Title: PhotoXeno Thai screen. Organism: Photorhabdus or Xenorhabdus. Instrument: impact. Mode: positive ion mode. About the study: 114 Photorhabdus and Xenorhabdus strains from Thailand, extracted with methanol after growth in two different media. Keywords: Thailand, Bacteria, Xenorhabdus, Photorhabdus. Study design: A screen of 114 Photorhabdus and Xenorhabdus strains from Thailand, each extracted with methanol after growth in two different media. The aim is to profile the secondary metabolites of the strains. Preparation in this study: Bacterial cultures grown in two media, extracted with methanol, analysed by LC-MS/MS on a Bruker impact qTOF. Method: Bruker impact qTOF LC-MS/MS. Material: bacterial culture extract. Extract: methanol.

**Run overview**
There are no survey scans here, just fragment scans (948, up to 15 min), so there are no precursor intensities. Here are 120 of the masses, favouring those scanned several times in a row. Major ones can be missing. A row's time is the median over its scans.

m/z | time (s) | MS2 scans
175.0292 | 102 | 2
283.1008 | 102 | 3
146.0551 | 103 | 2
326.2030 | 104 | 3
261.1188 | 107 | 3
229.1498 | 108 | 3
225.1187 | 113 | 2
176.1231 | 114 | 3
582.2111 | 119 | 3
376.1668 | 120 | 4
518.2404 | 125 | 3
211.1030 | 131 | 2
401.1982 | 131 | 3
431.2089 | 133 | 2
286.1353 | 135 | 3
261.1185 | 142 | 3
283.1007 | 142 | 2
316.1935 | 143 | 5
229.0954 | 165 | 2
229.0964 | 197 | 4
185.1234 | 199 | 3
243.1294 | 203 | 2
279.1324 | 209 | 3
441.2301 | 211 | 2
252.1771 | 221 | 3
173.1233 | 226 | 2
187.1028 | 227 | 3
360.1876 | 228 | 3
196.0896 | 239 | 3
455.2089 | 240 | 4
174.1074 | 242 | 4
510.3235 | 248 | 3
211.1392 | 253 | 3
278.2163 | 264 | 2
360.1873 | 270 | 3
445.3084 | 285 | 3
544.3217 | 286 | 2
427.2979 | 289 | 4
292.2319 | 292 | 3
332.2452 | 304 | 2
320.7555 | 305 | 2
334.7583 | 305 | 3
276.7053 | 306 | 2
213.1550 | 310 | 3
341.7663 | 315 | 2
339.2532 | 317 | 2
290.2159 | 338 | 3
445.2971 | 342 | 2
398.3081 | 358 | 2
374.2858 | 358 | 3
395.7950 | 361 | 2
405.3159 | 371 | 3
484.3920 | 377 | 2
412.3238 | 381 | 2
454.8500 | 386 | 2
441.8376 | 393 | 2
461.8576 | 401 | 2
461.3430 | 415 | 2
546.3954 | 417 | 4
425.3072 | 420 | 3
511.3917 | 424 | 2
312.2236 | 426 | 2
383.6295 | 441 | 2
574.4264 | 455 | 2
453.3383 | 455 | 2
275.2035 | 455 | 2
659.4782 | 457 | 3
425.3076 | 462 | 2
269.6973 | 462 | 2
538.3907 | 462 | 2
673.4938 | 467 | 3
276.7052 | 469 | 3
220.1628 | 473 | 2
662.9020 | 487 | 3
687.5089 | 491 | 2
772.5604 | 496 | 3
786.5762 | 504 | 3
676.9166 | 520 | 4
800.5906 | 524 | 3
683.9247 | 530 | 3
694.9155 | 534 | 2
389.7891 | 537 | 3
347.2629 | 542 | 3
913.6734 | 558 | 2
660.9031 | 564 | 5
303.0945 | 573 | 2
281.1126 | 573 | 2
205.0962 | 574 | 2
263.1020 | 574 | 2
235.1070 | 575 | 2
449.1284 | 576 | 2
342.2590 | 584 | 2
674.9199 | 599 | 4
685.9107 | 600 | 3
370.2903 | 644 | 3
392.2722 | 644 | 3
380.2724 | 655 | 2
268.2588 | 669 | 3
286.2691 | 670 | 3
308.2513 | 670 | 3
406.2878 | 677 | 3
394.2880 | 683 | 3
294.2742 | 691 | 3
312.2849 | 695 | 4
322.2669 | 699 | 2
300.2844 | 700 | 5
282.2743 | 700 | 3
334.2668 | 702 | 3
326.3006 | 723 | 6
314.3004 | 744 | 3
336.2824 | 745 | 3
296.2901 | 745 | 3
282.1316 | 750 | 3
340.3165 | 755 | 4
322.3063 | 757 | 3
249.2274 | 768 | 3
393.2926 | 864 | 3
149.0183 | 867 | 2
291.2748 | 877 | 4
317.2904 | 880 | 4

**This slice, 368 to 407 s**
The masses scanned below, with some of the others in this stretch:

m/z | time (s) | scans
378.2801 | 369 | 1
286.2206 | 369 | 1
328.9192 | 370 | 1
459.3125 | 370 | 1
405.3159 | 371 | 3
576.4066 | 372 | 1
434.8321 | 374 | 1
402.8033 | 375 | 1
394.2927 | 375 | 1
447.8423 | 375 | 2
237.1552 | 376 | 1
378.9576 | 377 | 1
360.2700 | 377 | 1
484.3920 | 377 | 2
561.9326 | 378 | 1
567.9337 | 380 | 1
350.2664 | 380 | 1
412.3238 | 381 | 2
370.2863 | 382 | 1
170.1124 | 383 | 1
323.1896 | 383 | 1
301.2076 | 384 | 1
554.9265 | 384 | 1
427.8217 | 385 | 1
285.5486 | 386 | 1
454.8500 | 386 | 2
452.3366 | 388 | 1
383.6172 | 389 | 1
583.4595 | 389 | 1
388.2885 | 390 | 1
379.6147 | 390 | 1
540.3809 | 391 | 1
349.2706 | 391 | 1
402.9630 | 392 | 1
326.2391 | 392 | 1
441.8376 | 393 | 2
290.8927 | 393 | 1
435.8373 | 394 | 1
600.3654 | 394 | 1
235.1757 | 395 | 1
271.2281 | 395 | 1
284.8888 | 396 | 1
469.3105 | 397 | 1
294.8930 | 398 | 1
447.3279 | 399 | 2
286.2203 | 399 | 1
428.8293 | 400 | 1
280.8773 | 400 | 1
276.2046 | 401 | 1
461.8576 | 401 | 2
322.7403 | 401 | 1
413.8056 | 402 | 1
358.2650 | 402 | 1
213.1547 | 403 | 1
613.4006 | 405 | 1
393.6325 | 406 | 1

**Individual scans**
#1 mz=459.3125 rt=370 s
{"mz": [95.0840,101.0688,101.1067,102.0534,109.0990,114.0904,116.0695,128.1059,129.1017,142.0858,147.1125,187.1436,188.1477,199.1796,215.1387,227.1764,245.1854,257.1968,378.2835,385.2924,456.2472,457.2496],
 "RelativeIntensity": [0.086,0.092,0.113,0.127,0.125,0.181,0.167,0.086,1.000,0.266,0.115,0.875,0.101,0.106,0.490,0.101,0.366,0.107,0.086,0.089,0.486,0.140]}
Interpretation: Ion C22H43N4O6+, likely [M+H]+ of C22H42N4O6; structure open. Confidence 0.90.
Peak assignments: 95.0840 C7H11+; 101.0688 C4H9N2O+; 101.1067 C5H13N2+; 102.0534 C4H8NO2+; 109.0990 C8H13+; 114.0904 C6H12NO+; 116.0695 C5H10NO2+; 128.1059 C7H14NO+; 142.0858 C7H12NO2+; 147.1125 C6H15N2O2+; 187.1436 C9H19N2O2+; 199.1796 C11H23N2O+; 215.1387 C10H19N2O3+; 245.1854 C12H25N2O3+; 257.1968 C12H25N4O2+; 378.2835 C19H40NO6+ (loss of C3H3N3)

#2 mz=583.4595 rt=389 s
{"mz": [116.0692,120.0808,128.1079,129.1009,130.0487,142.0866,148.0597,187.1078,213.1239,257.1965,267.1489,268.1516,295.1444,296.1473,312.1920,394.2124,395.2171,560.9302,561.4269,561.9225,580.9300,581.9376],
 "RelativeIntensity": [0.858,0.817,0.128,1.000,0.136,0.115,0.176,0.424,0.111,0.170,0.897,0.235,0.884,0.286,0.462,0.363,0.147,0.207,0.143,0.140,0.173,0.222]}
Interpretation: Fragments with one fitting formula: 128.1079 C7H14NO+, 116.0692 C5H10NO2+.

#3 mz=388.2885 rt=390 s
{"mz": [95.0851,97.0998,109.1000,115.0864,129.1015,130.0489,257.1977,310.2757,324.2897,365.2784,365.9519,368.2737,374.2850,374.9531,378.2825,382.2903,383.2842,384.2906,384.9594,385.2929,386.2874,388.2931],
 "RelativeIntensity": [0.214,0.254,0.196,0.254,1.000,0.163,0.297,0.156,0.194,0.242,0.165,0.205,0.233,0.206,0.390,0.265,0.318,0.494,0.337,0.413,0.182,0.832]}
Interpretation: Fragments with one fitting formula: 115.0864 C5H11N2O+, 97.0998 C7H13+.

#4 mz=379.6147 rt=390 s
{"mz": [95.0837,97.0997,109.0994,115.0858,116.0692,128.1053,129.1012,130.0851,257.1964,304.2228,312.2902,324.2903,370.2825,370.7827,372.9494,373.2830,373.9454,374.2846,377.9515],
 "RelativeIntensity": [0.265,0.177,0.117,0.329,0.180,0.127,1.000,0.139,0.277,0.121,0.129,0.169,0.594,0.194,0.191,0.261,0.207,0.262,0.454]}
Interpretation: Fragments with one fitting formula: 116.0692 C5H10NO2+, 115.0858 C5H11N2O+, 97.0997 C7H13+.

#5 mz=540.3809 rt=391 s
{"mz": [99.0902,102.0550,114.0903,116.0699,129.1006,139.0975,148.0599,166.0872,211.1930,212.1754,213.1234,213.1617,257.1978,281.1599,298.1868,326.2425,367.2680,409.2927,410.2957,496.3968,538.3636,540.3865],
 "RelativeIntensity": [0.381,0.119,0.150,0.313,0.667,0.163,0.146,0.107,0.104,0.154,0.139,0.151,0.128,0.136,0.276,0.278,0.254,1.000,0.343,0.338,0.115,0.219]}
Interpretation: Ion C26H50N7O5+, likely [M+H]+ of C26H49N7O5; structure open. Confidence 0.73.
Peak assignments: 99.0902 C5H11N2+; 102.0550 C4H8NO2+; 114.0903 C6H12NO+; 116.0699 C5H10NO2+; 139.0975 C6H11N4+; 166.0872 C9H12NO2+; 212.1754 C11H22N3O+; 213.1234 C10H17N2O3+; 213.1617 C16H21+; 298.1868 C13H24N5O3+; 326.2425 C17H32N3O3+; 496.3968 C25H50N7O3+ (loss of CO2); 540.3865 C26H50N7O5+ (precursor)

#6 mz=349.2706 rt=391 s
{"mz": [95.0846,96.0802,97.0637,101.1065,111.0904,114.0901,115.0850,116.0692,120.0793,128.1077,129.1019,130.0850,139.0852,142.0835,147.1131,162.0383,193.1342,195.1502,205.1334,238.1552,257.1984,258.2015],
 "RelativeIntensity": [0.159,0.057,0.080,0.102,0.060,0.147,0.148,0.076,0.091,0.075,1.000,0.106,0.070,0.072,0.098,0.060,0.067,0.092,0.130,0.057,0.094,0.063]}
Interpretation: Fragments with one fitting formula: 116.0692 C5H10NO2+, 115.0850 C5H11N2O+, 101.1065 C5H13N2+.

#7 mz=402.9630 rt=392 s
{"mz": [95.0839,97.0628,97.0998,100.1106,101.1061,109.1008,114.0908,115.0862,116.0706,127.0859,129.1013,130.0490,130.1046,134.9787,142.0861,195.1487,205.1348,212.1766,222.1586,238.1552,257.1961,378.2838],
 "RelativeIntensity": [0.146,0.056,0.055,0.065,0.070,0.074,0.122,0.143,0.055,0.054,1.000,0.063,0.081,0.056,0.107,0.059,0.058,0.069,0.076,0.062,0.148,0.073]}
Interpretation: Fragments with one fitting formula: 116.0706 C5H10NO2+, 115.0862 C5H11N2O+, 101.1061 C5H13N2+, 100.1106 C6H14N+, 97.0998 C7H13+.

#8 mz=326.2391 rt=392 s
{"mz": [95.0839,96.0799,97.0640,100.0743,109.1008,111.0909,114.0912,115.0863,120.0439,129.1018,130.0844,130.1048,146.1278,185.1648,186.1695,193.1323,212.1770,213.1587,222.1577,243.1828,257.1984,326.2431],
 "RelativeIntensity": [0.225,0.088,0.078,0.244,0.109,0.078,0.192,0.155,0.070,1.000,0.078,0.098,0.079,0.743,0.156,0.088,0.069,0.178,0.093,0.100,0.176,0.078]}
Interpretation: Fragments with one fitting formula: 146.1278 C6H16N3O+, 115.0863 C5H11N2O+.

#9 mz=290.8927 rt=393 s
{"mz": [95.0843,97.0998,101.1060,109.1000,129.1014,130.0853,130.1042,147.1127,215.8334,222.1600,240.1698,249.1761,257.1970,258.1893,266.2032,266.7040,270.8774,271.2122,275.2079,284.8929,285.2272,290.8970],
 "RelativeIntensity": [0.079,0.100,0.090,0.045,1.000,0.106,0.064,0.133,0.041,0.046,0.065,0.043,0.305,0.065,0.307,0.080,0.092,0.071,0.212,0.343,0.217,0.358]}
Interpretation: Unassigned.

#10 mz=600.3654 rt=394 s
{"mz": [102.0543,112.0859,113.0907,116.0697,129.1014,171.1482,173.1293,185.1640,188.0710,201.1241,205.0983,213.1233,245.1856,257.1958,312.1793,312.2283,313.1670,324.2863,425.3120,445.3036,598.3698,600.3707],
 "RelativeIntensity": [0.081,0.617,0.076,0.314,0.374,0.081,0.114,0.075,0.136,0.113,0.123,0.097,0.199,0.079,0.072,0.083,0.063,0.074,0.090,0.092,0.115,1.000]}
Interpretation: Fragments with one fitting formula: 116.0697 C5H10NO2+, 102.0543 C4H8NO2+.

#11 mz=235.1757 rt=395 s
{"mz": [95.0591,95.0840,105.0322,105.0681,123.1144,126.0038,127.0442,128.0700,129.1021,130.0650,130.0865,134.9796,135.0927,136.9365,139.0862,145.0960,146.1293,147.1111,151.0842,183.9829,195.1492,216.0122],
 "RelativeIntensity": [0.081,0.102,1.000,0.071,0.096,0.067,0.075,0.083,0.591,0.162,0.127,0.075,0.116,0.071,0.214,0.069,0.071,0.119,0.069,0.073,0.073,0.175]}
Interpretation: Fragments with one fitting formula: 146.1293 C6H16N3O+.

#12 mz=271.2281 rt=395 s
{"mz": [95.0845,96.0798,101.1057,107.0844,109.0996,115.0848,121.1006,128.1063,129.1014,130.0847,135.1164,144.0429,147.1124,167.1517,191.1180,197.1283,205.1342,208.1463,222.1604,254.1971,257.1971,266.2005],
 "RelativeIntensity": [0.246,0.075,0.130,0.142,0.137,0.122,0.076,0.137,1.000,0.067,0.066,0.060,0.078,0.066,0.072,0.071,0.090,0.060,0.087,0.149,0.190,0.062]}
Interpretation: Unknown.

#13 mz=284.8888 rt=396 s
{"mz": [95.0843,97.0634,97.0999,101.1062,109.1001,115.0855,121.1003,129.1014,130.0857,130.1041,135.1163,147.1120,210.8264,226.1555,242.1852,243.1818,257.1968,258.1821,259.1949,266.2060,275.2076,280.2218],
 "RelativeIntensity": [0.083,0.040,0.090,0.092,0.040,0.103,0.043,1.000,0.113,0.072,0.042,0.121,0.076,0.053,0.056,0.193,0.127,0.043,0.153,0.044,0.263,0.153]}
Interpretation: No confident match or formula.

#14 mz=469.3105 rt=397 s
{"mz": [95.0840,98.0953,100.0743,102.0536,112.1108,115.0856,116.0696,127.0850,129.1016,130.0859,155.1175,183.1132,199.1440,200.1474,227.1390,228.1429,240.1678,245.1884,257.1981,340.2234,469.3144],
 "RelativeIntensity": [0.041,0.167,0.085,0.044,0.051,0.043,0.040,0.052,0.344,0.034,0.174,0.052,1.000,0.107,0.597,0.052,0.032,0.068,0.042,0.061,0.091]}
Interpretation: Ion C25H42N4NaO3+, likely [M+Na]+ of C25H42N4O3; structure open. This ion alone may not settle the call. Confidence 0.73.
Peak assignments: 98.0953 C6H12N+; 100.0743 C5H10NO+; 102.0536 C4H8NO2+; 112.1108 C7H14N+; 115.0856 C5H11N2O+; 155.1175 C8H15N2O+; 469.3144 C25H42N4NaO3+ (precursor)

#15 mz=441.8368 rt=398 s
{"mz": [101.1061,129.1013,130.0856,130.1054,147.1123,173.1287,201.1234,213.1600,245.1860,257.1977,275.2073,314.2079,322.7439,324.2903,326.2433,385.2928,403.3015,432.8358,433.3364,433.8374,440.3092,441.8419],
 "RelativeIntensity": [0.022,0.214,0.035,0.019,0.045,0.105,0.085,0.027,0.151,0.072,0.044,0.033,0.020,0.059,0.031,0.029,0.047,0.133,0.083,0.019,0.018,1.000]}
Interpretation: Fragments with one fitting formula: 101.1061 C5H13N2+.

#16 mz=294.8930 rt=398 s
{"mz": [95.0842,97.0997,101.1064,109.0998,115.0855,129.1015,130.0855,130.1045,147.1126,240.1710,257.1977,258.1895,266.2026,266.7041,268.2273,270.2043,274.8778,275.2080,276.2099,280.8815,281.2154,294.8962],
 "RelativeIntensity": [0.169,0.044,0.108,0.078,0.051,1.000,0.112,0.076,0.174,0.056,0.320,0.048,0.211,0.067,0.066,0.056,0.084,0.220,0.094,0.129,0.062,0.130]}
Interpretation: No annotation.

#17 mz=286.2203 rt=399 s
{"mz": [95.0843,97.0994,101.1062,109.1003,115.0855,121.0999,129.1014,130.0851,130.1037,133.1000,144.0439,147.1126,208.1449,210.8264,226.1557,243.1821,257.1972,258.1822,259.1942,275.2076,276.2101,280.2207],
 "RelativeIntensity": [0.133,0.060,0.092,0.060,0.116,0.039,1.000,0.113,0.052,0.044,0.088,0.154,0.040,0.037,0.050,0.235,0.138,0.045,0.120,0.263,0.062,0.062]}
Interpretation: Fragments with one fitting formula: 115.0855 C5H11N2O+, 101.1062 C5H13N2+, 97.0994 C7H13+.

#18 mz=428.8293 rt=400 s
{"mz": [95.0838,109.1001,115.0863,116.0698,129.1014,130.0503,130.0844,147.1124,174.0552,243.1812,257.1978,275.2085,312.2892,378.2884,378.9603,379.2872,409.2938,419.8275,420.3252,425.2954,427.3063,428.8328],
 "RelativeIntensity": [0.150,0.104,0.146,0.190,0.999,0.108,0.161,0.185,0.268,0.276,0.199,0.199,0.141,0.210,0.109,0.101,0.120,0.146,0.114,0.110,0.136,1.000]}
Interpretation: Fragments with one fitting formula: 116.0698 C5H10NO2+, 115.0863 C5H11N2O+.

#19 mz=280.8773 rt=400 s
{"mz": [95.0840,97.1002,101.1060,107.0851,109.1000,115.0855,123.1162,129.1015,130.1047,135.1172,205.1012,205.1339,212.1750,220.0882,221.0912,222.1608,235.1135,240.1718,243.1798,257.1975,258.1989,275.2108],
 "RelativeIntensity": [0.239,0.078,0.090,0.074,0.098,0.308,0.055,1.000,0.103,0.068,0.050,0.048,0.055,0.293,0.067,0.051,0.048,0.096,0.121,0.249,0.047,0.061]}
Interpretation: Unknown.

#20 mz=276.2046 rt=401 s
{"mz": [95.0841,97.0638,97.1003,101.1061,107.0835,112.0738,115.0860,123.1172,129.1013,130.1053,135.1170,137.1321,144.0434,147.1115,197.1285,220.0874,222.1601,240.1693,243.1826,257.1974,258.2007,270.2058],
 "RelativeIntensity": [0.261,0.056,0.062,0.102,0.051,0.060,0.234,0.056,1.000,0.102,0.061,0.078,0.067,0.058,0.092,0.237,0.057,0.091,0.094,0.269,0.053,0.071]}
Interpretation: Fragments with one fitting formula: 135.1170 C10H15+, 123.1172 C9H15+, 115.0860 C5H11N2O+, 101.1061 C5H13N2+, 97.1003 C7H13+. Ranked ion formulas (unconfirmed): C16H26N3O+ 0.14.

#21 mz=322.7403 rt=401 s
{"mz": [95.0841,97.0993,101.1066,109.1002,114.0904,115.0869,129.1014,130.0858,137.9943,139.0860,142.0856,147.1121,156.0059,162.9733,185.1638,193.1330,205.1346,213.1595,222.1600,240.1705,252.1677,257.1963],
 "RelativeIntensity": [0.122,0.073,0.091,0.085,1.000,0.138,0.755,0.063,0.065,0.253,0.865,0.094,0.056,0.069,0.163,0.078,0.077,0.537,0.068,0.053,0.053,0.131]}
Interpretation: Fragments with one fitting formula: 115.0869 C5H11N2O+, 101.1066 C5H13N2+, 97.0993 C7H13+.

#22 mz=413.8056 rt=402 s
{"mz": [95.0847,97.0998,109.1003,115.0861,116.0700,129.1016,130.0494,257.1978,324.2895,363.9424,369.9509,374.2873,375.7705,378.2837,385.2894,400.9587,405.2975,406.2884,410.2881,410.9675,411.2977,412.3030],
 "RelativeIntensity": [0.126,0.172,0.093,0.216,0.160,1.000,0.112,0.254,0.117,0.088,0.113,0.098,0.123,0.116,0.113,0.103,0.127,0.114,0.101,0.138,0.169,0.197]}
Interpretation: Fragments with one fitting formula: 116.0700 C5H10NO2+, 115.0861 C5H11N2O+, 97.0998 C7H13+.

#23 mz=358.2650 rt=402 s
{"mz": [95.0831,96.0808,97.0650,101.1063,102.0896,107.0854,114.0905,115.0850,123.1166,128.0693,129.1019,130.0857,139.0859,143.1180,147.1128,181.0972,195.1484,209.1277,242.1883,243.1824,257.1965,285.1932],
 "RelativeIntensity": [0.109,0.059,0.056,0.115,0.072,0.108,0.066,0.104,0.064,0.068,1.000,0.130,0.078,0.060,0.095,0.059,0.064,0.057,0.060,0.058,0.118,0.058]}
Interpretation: Ion C18H36N3O4+, likely [M+H]+ of C18H35N3O4; structure open. This scan alone may not settle the call. Confidence 0.89.
Possible structures for C18H35N3O4 [M+H]+ (probability): Leu-leu-leu, CC(C)CC(N)C(=O)NC(CC(C)C)C(=O)NC(CC(C)C)C(=O)O 14%; Ile-Ile-Ile, CCC(C)C(N)C(=O)NC(C(=O)NC(C(=O)O)C(C)CC)C(C)CC 3%; something else 83%
Peak assignments: 95.0831 C7H11+; 96.0808 C6H10N+; 97.0650 C6H9O+; 101.1063 C5H13N2+; 102.0896 C5H12NO+; 107.0854 C8H11+; 114.0905 C6H12NO+; 115.0850 C5H11N2O+; 123.1166 C9H15+; 128.0693 C6H10NO2+; 130.0857 C6H12NO2+; 139.0859 C7H11N2O+; 143.1180 C7H15N2O+; 147.1128 C6H15N2O2+; 181.0972 C9H13N2O2+; 195.1484 C11H19N2O+; 242.1883 C17H24N+; 243.1824 C16H23N2+

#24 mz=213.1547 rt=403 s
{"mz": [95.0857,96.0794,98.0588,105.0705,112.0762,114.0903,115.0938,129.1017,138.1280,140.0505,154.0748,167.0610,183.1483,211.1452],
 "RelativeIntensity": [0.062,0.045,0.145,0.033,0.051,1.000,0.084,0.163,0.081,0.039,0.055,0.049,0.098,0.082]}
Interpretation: Fragments with one fitting formula: 138.1280 C9H16N+.

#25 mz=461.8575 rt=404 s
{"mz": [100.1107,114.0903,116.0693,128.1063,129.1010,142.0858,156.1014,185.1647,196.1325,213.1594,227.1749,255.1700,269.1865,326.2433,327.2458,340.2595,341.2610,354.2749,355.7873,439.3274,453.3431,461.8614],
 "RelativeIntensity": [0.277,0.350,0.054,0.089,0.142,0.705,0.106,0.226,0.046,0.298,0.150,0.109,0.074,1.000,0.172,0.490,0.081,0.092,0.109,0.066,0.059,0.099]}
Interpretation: Fragments with one fitting formula: 116.0693 C5H10NO2+, 100.1107 C6H14N+.

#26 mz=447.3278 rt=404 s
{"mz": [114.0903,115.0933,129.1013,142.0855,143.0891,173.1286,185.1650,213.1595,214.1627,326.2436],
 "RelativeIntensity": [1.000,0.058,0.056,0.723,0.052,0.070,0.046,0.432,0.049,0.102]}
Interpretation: Elutes with scan 14, and together they fit one molecule, C25H42N4O3, as [M+Na]+ there and [M+H]+ here. Tentatively CNC(C(=O)NC(C(=O)N(C)C(C(=O)NCCc1ccccc1)C(C)C)C(C)C)C(C)C or a related isomer (C25H42N4O3, [M+H]+). This scan alone may not settle the call. Confidence 0.51.
Possible structures for C25H42N4O3 [M+H]+ (probability): CNC(C(=O)NC(C(=O)N(C)C(C(=O)NCCc1ccccc1)C(C)C)C(C)C)C(C)C 32%; CC(C)C(N)C(=O)N(C)C(C(=O)N(C)C(C(=O)NCCc1ccccc1)C(C)C)C(C)C (in silico) 4%; something else 64%
Peak assignments: 114.0903 C6H12NO+; 142.0855 C7H12NO2+; 173.1286 C8H17N2O2+; 185.1650 C10H21N2O+; 213.1595 C11H21N2O2+

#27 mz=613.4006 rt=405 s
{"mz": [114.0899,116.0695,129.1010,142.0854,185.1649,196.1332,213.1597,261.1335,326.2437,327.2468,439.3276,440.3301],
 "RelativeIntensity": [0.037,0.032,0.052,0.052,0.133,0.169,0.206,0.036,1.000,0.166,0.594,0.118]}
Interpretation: Tentative composition C33H53N6O5+. Confidence 0.58.
Possible structures for C33H52N6O5 [M+H]+ (probability): CNC(C(=O)NC(C(=O)N(C)C(C(=O)N(C)C(C(=O)NCC(=O)c1c[nH]c2ccccc12)C(C)C)C(C)C)C(C)C)C(C)C (in silico) 12%; something else 88%
Peak assignments: 142.0854 C7H12NO2+; 185.1649 C10H21N2O+; 196.1332 C11H18NO2+; 213.1597 C11H21N2O2+

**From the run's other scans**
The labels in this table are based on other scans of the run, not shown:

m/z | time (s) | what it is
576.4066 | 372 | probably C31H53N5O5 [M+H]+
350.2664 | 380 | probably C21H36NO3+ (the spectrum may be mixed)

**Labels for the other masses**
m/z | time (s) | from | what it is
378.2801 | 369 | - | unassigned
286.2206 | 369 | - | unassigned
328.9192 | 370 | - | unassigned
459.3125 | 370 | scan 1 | probably C22H42N4O6 [M+H]+
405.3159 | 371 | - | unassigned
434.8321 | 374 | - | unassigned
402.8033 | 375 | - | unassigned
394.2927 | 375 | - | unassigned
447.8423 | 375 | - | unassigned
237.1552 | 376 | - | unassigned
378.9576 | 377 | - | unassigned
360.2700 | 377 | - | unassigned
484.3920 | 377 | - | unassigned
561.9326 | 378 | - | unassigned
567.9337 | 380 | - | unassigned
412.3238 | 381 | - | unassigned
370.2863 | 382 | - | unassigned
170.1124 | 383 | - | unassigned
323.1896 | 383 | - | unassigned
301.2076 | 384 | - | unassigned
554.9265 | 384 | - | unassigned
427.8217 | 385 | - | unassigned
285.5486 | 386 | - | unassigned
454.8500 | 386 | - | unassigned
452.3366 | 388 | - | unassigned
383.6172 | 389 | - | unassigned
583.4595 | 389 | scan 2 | unassigned
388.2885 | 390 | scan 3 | unassigned
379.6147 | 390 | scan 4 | unassigned
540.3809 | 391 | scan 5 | probably C26H49N7O5 [M+H]+
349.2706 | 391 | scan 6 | unassigned
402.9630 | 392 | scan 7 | unassigned
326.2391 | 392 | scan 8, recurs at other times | unassigned (perhaps background, or a peak's tail)
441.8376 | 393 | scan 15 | unassigned
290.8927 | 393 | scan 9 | unassigned
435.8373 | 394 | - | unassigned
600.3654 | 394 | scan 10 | unassigned
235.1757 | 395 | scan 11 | unassigned
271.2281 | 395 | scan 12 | unassigned
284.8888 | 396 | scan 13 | unassigned
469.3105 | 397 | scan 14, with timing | probably [M+Na]+ of the molecule that gives 447.3279 (C25H42N4O3)
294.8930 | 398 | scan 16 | unassigned
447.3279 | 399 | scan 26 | tentatively CNC(C(=O)NC(C(=O)N(C)C(C(=O)NCCc1ccccc1)C(C)C)C(C)C)C(C)C or an isomer, C25H42N4O3 [M+H]+
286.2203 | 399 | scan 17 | unassigned
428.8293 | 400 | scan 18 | unassigned
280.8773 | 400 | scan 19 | unassigned
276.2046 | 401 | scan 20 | unassigned
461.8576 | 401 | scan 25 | unassigned
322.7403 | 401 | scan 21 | unassigned
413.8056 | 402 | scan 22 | unassigned
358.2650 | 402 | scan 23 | probably C18H35N3O4 [M+H]+
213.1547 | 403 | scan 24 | unassigned
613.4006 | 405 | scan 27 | tentatively C33H53N6O5+
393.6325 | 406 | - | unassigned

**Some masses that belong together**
- At 399 s, 2 masses probably come from one molecule, tentatively CNC(C(=O)NC(C(=O)N(C)C(C(=O)NCCc1ccccc1)C(C)C)C(C)C)C(C)C or an isomer (C25H42N4O3): 447.3279 [M+H]+ and 469.3105 [M+Na]+.